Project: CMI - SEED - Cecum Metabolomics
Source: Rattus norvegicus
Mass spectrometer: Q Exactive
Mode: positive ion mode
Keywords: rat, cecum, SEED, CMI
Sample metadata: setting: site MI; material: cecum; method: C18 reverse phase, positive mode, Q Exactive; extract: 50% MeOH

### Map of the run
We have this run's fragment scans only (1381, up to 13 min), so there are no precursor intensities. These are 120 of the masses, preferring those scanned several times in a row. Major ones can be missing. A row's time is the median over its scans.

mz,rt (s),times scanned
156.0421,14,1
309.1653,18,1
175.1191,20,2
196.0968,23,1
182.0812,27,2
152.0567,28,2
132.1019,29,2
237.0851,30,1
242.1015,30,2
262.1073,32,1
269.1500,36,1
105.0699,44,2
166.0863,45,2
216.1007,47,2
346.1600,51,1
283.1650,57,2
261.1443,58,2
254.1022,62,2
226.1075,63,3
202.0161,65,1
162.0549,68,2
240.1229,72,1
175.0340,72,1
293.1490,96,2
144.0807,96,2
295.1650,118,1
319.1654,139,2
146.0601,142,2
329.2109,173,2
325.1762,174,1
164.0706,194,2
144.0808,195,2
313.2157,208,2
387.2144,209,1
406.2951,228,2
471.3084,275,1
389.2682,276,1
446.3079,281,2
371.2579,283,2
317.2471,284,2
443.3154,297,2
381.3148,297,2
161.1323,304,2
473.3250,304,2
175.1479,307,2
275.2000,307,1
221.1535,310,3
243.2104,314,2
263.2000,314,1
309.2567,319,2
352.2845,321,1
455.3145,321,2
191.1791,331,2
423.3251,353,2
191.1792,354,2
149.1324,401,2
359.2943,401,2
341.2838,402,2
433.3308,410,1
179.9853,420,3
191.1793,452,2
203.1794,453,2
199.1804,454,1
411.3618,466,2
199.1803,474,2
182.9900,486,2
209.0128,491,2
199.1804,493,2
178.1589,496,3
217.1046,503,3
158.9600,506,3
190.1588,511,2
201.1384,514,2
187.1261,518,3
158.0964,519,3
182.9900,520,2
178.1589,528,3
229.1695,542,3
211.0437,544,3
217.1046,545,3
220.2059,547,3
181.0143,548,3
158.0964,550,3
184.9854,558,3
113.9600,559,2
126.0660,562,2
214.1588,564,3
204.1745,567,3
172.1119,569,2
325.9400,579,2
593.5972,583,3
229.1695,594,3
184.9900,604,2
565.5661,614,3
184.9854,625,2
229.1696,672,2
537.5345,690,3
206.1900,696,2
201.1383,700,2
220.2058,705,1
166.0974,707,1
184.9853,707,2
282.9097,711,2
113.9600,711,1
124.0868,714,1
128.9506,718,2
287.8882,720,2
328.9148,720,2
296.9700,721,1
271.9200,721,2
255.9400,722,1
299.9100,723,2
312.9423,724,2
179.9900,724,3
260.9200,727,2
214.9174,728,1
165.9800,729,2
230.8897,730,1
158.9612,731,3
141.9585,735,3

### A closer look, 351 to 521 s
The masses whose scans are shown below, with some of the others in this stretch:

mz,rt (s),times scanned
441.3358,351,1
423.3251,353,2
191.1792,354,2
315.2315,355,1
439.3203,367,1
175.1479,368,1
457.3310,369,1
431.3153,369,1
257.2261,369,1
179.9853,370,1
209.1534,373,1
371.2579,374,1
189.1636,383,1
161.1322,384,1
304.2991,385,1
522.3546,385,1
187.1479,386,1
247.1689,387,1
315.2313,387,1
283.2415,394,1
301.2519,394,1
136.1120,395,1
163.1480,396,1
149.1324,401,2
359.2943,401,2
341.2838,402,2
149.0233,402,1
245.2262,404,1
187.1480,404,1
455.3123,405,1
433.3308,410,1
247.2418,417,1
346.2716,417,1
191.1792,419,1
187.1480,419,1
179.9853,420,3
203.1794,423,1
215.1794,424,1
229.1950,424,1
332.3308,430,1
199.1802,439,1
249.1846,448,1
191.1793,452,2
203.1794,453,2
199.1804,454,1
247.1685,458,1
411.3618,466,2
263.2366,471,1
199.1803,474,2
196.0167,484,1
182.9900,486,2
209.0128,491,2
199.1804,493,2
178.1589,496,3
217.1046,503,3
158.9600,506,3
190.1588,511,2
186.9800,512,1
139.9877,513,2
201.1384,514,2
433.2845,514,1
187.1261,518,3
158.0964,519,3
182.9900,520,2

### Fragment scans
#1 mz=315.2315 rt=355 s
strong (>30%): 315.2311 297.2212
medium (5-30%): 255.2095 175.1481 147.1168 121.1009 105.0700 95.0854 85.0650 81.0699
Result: Ion formula C21H31O2+; adduct and structure open. (p = 1.00). Class: Steroids and steroid derivatives.
Peak assignments: 81.0699: C6H9+; 85.0650: C5H9O+; 95.0854: C7H11+; 105.0700: C8H9+; 121.1009: C9H13+; 147.1168: C11H15+; 175.1481: C13H19+; 297.2212: C21H29O+ (loss of H2O); 315.2311: C21H31O2+ precursor

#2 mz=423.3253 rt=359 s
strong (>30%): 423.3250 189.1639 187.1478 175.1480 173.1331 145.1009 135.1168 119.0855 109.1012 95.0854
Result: Ion formula C29H43O2+; adduct and structure open. (p = 1.00).
Peak assignments: 95.0854: C7H11+; 109.1012: C8H13+; 119.0855: C9H11+; 135.1168: C10H15+; 145.1009: C11H13+; 173.1331: C13H17+; 175.1480: C13H19+; 187.1478: C14H19+; 189.1639: C14H21+; 423.3250: C29H43O2+ precursor

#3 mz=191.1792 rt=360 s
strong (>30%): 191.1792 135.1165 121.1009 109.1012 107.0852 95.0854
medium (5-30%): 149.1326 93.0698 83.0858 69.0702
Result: Ion formula C14H23+; adduct and structure open. (p = 1.00).
Peak assignments: 69.0702: C5H9+; 83.0858: C6H11+; 93.0698: C7H9+ (loss of C7H14); 95.0854: C7H11+ (loss of C7H12); 107.0852: C8H11+ (loss of C6H12); 109.1012: C8H13+ (loss of C6H10); 121.1009: C9H13+ (loss of C5H10); 135.1165: C10H15+ (loss of C4H8); 149.1326: C11H17+ (loss of C3H6); 191.1792: C14H23+ precursor

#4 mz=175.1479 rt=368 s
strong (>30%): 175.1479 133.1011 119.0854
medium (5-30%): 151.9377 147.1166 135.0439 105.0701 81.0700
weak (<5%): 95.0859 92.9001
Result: Ion formula C13H19+; adduct and structure open. (p = 1.00).
Peak assignments: 81.0700: C6H9+ (loss of C7H10); 95.0859: C7H11+ (loss of C6H8); 105.0701: C8H9+ (loss of C5H10); 119.0854: C9H11+ (loss of C4H8); 133.1011: C10H13+ (loss of C3H6); 147.1166: C11H15+ (loss of C2H4); 175.1479: C13H19+ precursor

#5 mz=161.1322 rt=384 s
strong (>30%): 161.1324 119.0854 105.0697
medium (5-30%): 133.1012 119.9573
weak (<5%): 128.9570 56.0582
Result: Ion formula C12H17+; adduct and structure open. (p = 1.00).
Peak assignments: 105.0697: C8H9+ (loss of C4H8); 119.0854: C9H11+ (loss of C3H6); 133.1012: C10H13+ (loss of C2H4); 161.1324: C12H17+ precursor

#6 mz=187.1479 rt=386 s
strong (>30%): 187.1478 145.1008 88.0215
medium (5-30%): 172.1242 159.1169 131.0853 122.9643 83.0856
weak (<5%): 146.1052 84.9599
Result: Ion formula C14H19+; adduct and structure open. (p = 1.00).
Peak assignments: 83.0856: C6H11+; 131.0853: C10H11+ (loss of C4H8); 145.1008: C11H13+ (loss of C3H6); 159.1169: C12H15+ (loss of C2H4); 172.1242: C13H16+•; 187.1478: C14H19+ precursor

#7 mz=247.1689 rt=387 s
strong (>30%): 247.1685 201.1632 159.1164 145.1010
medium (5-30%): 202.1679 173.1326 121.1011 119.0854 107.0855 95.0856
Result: Ion formula C16H23O2+; adduct and structure open. (p = 1.00).
Peak assignments: 95.0856: C7H11+; 107.0855: C8H11+; 119.0854: C9H11+; 121.1011: C9H13+; 145.1010: C11H13+; 159.1164: C12H15+ (loss of C4H8O2); 173.1326: C13H17+ (loss of C3H6O2); 201.1632: C15H21+ (loss of CH2O2); 247.1685: C16H23O2+ precursor

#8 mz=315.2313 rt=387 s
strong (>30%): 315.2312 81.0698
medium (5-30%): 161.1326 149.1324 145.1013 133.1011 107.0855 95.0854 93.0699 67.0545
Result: Ion formula C21H31O2+; adduct and structure open. (p = 1.00).
Peak assignments: 67.0545: C5H7+; 81.0698: C6H9+; 93.0699: C7H9+; 95.0854: C7H11+; 107.0855: C8H11+; 133.1011: C10H13+; 145.1013: C11H13+; 149.1324: C11H17+; 161.1326: C12H17+; 315.2312: C21H31O2+ precursor

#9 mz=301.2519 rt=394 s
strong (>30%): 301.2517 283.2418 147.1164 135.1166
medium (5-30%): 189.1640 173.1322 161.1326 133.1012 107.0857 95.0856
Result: Ion formula C21H33O+; adduct and structure open. (p = 1.00).
Peak assignments: 95.0856: C7H11+; 107.0857: C8H11+; 133.1012: C10H13+; 135.1166: C10H15+; 147.1164: C11H15+; 161.1326: C12H17+; 173.1322: C13H17+; 189.1640: C14H21+; 283.2418: C21H31+ (loss of H2O); 301.2517: C21H33O+ precursor

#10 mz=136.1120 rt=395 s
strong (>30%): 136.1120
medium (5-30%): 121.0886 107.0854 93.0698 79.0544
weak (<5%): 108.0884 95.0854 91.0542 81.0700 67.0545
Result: Ion formula C9H14N+; adduct and structure open. (p = 1.00).
Peak assignments: 67.0545: C5H7+ (loss of C4H7N); 79.0544: C6H7+ (loss of C3H7N); 81.0700: C6H9+ (loss of C3H5N); 91.0542: C7H7+ (loss of C2H7N); 93.0698: C7H9+ (loss of C2H5N); 95.0854: C7H11+ (loss of C2H3N); 107.0854: C8H11+ (loss of CH3N); 121.0886: C8H11N+•; 136.1120: C9H14N+ precursor

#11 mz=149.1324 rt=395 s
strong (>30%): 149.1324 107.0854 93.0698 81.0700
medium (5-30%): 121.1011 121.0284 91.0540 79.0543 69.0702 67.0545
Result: Ion formula C11H17+; adduct and structure open. (p = 1.00).
Peak assignments: 67.0545: C5H7+ (loss of C6H10); 69.0702: C5H9+ (loss of C6H8); 79.0543: C6H7+ (loss of C5H10); 81.0700: C6H9+ (loss of C5H8); 91.0540: C7H7+ (loss of C4H10); 93.0698: C7H9+ (loss of C4H8); 107.0854: C8H11+ (loss of C3H6); 121.1011: C9H13+ (loss of C2H4); 149.1324: C11H17+ precursor

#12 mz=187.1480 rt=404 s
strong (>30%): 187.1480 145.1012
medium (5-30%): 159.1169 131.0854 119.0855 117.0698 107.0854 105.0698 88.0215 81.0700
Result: Ion formula C14H19+; adduct and structure open. (p = 1.00).
Peak assignments: 81.0700: C6H9+; 105.0698: C8H9+ (loss of C6H10); 107.0854: C8H11+ (loss of C6H8); 117.0698: C9H9+ (loss of C5H10); 119.0855: C9H11+ (loss of C5H8); 131.0854: C10H11+ (loss of C4H8); 145.1012: C11H13+ (loss of C3H6); 159.1169: C12H15+ (loss of C2H4); 187.1480: C14H19+ precursor

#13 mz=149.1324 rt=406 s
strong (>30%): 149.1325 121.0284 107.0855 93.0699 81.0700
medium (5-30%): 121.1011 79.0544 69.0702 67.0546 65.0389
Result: Ion formula C11H17+; adduct and structure open. (p = 1.00).
Peak assignments: 65.0389: C5H5+ (loss of C6H12); 67.0546: C5H7+ (loss of C6H10); 69.0702: C5H9+ (loss of C6H8); 79.0544: C6H7+ (loss of C5H10); 81.0700: C6H9+ (loss of C5H8); 93.0699: C7H9+ (loss of C4H8); 107.0855: C8H11+ (loss of C3H6); 121.1011: C9H13+ (loss of C2H4); 149.1325: C11H17+ precursor

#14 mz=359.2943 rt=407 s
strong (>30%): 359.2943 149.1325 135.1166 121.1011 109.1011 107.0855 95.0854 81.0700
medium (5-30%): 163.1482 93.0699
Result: [M+H-H2O]+, C24H40O3, CC(CCC(=O)O)C1CCC2C3CCC4CC(O)CCC4(C)C3CCC12C, Lithocholic acid [level 2].
Peak assignments: 81.0700: C6H9+; 93.0699: C7H9+; 95.0854: C7H11+; 107.0855: C8H11+; 109.1011: C8H13+; 121.1011: C9H13+; 135.1166: C10H15+; 149.1325: C11H17+; 163.1482: C12H19+; 359.2943: C24H39O2+ precursor

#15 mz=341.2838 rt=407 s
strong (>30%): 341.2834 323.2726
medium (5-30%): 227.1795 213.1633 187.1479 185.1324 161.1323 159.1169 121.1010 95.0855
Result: Ion formula C24H37O+; adduct and structure open. (p = 1.00). Class: Steroids and steroid derivatives.
Peak assignments: 95.0855: C7H11+; 121.1010: C9H13+; 159.1169: C12H15+; 161.1323: C12H17+; 185.1324: C14H17+; 187.1479: C14H19+; 213.1633: C16H21+; 227.1795: C17H23+; 323.2726: C24H35+ (loss of H2O); 341.2834: C24H37O+ precursor

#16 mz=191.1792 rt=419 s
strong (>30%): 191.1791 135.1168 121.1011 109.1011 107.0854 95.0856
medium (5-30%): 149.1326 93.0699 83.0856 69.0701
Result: Ion formula C14H23+; adduct and structure open. (p = 1.00).
Peak assignments: 69.0701: C5H9+; 83.0856: C6H11+; 93.0699: C7H9+ (loss of C7H14); 95.0856: C7H11+ (loss of C7H12); 107.0854: C8H11+ (loss of C6H12); 109.1011: C8H13+ (loss of C6H10); 121.1011: C9H13+ (loss of C5H10); 135.1168: C10H15+ (loss of C4H8); 149.1326: C11H17+ (loss of C3H6); 191.1791: C14H23+ precursor

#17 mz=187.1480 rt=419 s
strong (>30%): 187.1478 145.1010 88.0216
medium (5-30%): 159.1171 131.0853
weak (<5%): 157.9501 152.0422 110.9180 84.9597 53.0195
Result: Ion formula C14H19+; adduct and structure open. (p = 1.00).
Peak assignments: 131.0853: C10H11+ (loss of C4H8); 145.1010: C11H13+ (loss of C3H6); 159.1171: C12H15+ (loss of C2H4); 187.1478: C14H19+ precursor

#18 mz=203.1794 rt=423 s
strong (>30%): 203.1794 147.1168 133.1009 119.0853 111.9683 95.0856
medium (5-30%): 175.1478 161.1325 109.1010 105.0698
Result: Ion formula C15H23+; adduct and structure open. (p = 1.00).
Peak assignments: 95.0856: C7H11+; 105.0698: C8H9+ (loss of C7H14); 109.1010: C8H13+ (loss of C7H10); 119.0853: C9H11+ (loss of C6H12); 133.1009: C10H13+ (loss of C5H10); 147.1168: C11H15+ (loss of C4H8); 161.1325: C12H17+ (loss of C3H6); 175.1478: C13H19+ (loss of C2H4); 203.1794: C15H23+ precursor

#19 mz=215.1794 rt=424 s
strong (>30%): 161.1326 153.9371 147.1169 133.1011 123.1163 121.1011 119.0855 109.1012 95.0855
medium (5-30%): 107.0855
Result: Best ion formula, uncertain: C16H23+. (p = 0.90).
Peak assignments: 95.0855: C7H11+; 107.0855: C8H11+; 109.1012: C8H13+; 119.0855: C9H11+ (loss of C7H12); 121.1011: C9H13+ (loss of C7H10); 123.1163: C9H15+ (loss of C7H8); 133.1011: C10H13+ (loss of C6H10); 147.1169: C11H15+ (loss of C5H8); 161.1326: C12H17+ (loss of C4H6)

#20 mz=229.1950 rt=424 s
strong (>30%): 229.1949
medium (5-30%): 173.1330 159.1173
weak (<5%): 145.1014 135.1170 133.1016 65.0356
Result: Ion formula C17H25+; adduct and structure open. (p = 1.00).
Peak assignments: 133.1016: C10H13+ (loss of C7H12); 135.1170: C10H15+ (loss of C7H10); 145.1014: C11H13+ (loss of C6H12); 159.1173: C12H15+ (loss of C5H10); 173.1330: C13H17+ (loss of C4H8); 229.1949: C17H25+ precursor

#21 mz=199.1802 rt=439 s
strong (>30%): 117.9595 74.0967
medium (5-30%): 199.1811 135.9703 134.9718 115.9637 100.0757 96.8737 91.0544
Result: Likely formula C11H22N2O ([M+H]+, ion C11H23N2O+). (p = 0.94).
Possible structures for C11H22N2O [M+H]+ (probability): 3-cyclohexyl-1,1-diethylurea, CCN(CC)C(=O)NC1CCCCC1, p=0.38; other, p=0.62
Peak assignments: 74.0967: C4H12N+; 91.0544: C7H7+; 100.0757: C5H10NO+ (loss of C6H13N); 199.1811: C11H23N2O+ precursor

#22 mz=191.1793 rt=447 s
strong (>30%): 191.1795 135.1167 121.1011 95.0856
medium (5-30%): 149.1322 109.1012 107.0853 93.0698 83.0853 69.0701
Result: Ion formula C14H23+; adduct and structure open. (p = 1.00).
Peak assignments: 69.0701: C5H9+; 83.0853: C6H11+; 93.0698: C7H9+ (loss of C7H14); 95.0856: C7H11+ (loss of C7H12); 107.0853: C8H11+ (loss of C6H12); 109.1012: C8H13+ (loss of C6H10); 121.1011: C9H13+ (loss of C5H10); 135.1167: C10H15+ (loss of C4H8); 149.1322: C11H17+ (loss of C3H6); 191.1795: C14H23+ precursor

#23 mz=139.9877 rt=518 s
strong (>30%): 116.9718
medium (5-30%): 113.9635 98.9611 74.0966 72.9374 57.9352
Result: Reads as inorganic or metal-containing ion. (p = 0.80)

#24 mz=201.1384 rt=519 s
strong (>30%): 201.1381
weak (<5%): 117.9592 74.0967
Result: Best ion formula, uncertain: C13H17N2+. A better scan would help confirm this.

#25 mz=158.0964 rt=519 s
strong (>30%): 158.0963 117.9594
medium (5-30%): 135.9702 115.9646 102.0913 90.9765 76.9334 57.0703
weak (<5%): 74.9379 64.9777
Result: Reads as inorganic or metal-containing ion. A better scan would help confirm this. (p = 0.78)

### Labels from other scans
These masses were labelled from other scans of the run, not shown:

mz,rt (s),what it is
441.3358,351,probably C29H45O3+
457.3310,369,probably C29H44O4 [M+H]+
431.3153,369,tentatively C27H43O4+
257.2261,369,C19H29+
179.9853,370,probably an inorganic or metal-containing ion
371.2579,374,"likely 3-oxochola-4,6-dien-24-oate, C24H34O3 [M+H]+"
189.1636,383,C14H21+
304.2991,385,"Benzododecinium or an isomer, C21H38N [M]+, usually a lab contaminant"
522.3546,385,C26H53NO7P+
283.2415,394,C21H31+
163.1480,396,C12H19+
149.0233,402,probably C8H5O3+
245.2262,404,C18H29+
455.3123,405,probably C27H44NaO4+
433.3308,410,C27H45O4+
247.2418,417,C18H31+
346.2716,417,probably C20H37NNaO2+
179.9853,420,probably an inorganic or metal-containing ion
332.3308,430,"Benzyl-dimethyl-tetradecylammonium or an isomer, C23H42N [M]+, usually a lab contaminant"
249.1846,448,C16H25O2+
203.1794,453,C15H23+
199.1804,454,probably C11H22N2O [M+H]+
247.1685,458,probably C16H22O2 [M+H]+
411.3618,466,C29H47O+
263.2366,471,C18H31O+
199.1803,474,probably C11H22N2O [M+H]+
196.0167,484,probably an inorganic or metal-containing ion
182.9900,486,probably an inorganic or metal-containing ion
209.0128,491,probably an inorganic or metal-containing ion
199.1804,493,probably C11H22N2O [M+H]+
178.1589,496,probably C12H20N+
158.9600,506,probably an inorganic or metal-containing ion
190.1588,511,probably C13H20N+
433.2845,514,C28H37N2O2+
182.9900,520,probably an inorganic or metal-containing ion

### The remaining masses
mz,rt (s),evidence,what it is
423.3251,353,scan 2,C29H43O2+
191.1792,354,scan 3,C14H23+
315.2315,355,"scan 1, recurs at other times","C21H31O2+ (perhaps background, or a peak's tail)"
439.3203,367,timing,probably [M+H-H2O]+ of the molecule that gives 457.3310 (C29H44O4)
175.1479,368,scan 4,C13H19+
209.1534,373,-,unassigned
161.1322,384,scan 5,C12H17+
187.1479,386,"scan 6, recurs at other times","C14H19+ (perhaps background, or a peak's tail)"
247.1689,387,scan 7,C16H23O2+
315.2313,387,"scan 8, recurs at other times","C21H31O2+ (perhaps background, or a peak's tail)"
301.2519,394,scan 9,C21H33O+
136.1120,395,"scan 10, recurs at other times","C9H14N+ (perhaps background, or a peak's tail)"
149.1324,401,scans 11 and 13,C11H17+
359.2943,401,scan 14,"putatively Lithocholic acid, C24H40O3 [M+H-H2O]+"
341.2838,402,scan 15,C24H37O+
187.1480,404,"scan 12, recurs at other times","C14H19+ (perhaps background, or a peak's tail)"
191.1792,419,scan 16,C14H23+
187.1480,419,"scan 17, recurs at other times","C14H19+ (perhaps background, or a peak's tail)"
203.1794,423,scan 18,C15H23+
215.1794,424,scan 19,tentatively C16H23+
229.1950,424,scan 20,C17H25+
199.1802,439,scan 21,probably C11H22N2O [M+H]+
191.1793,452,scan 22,C14H23+
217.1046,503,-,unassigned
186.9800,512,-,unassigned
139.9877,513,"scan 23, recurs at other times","probably an inorganic or metal-containing ion (perhaps background, or a peak's tail)"
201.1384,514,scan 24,tentatively C13H17N2+
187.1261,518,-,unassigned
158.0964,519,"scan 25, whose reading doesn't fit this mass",unassigned

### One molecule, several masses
- At 369 s, 2 masses probably come from one molecule, C29H44O4: 457.3310 [M+H]+ and 439.3203 [M+H-H2O]+.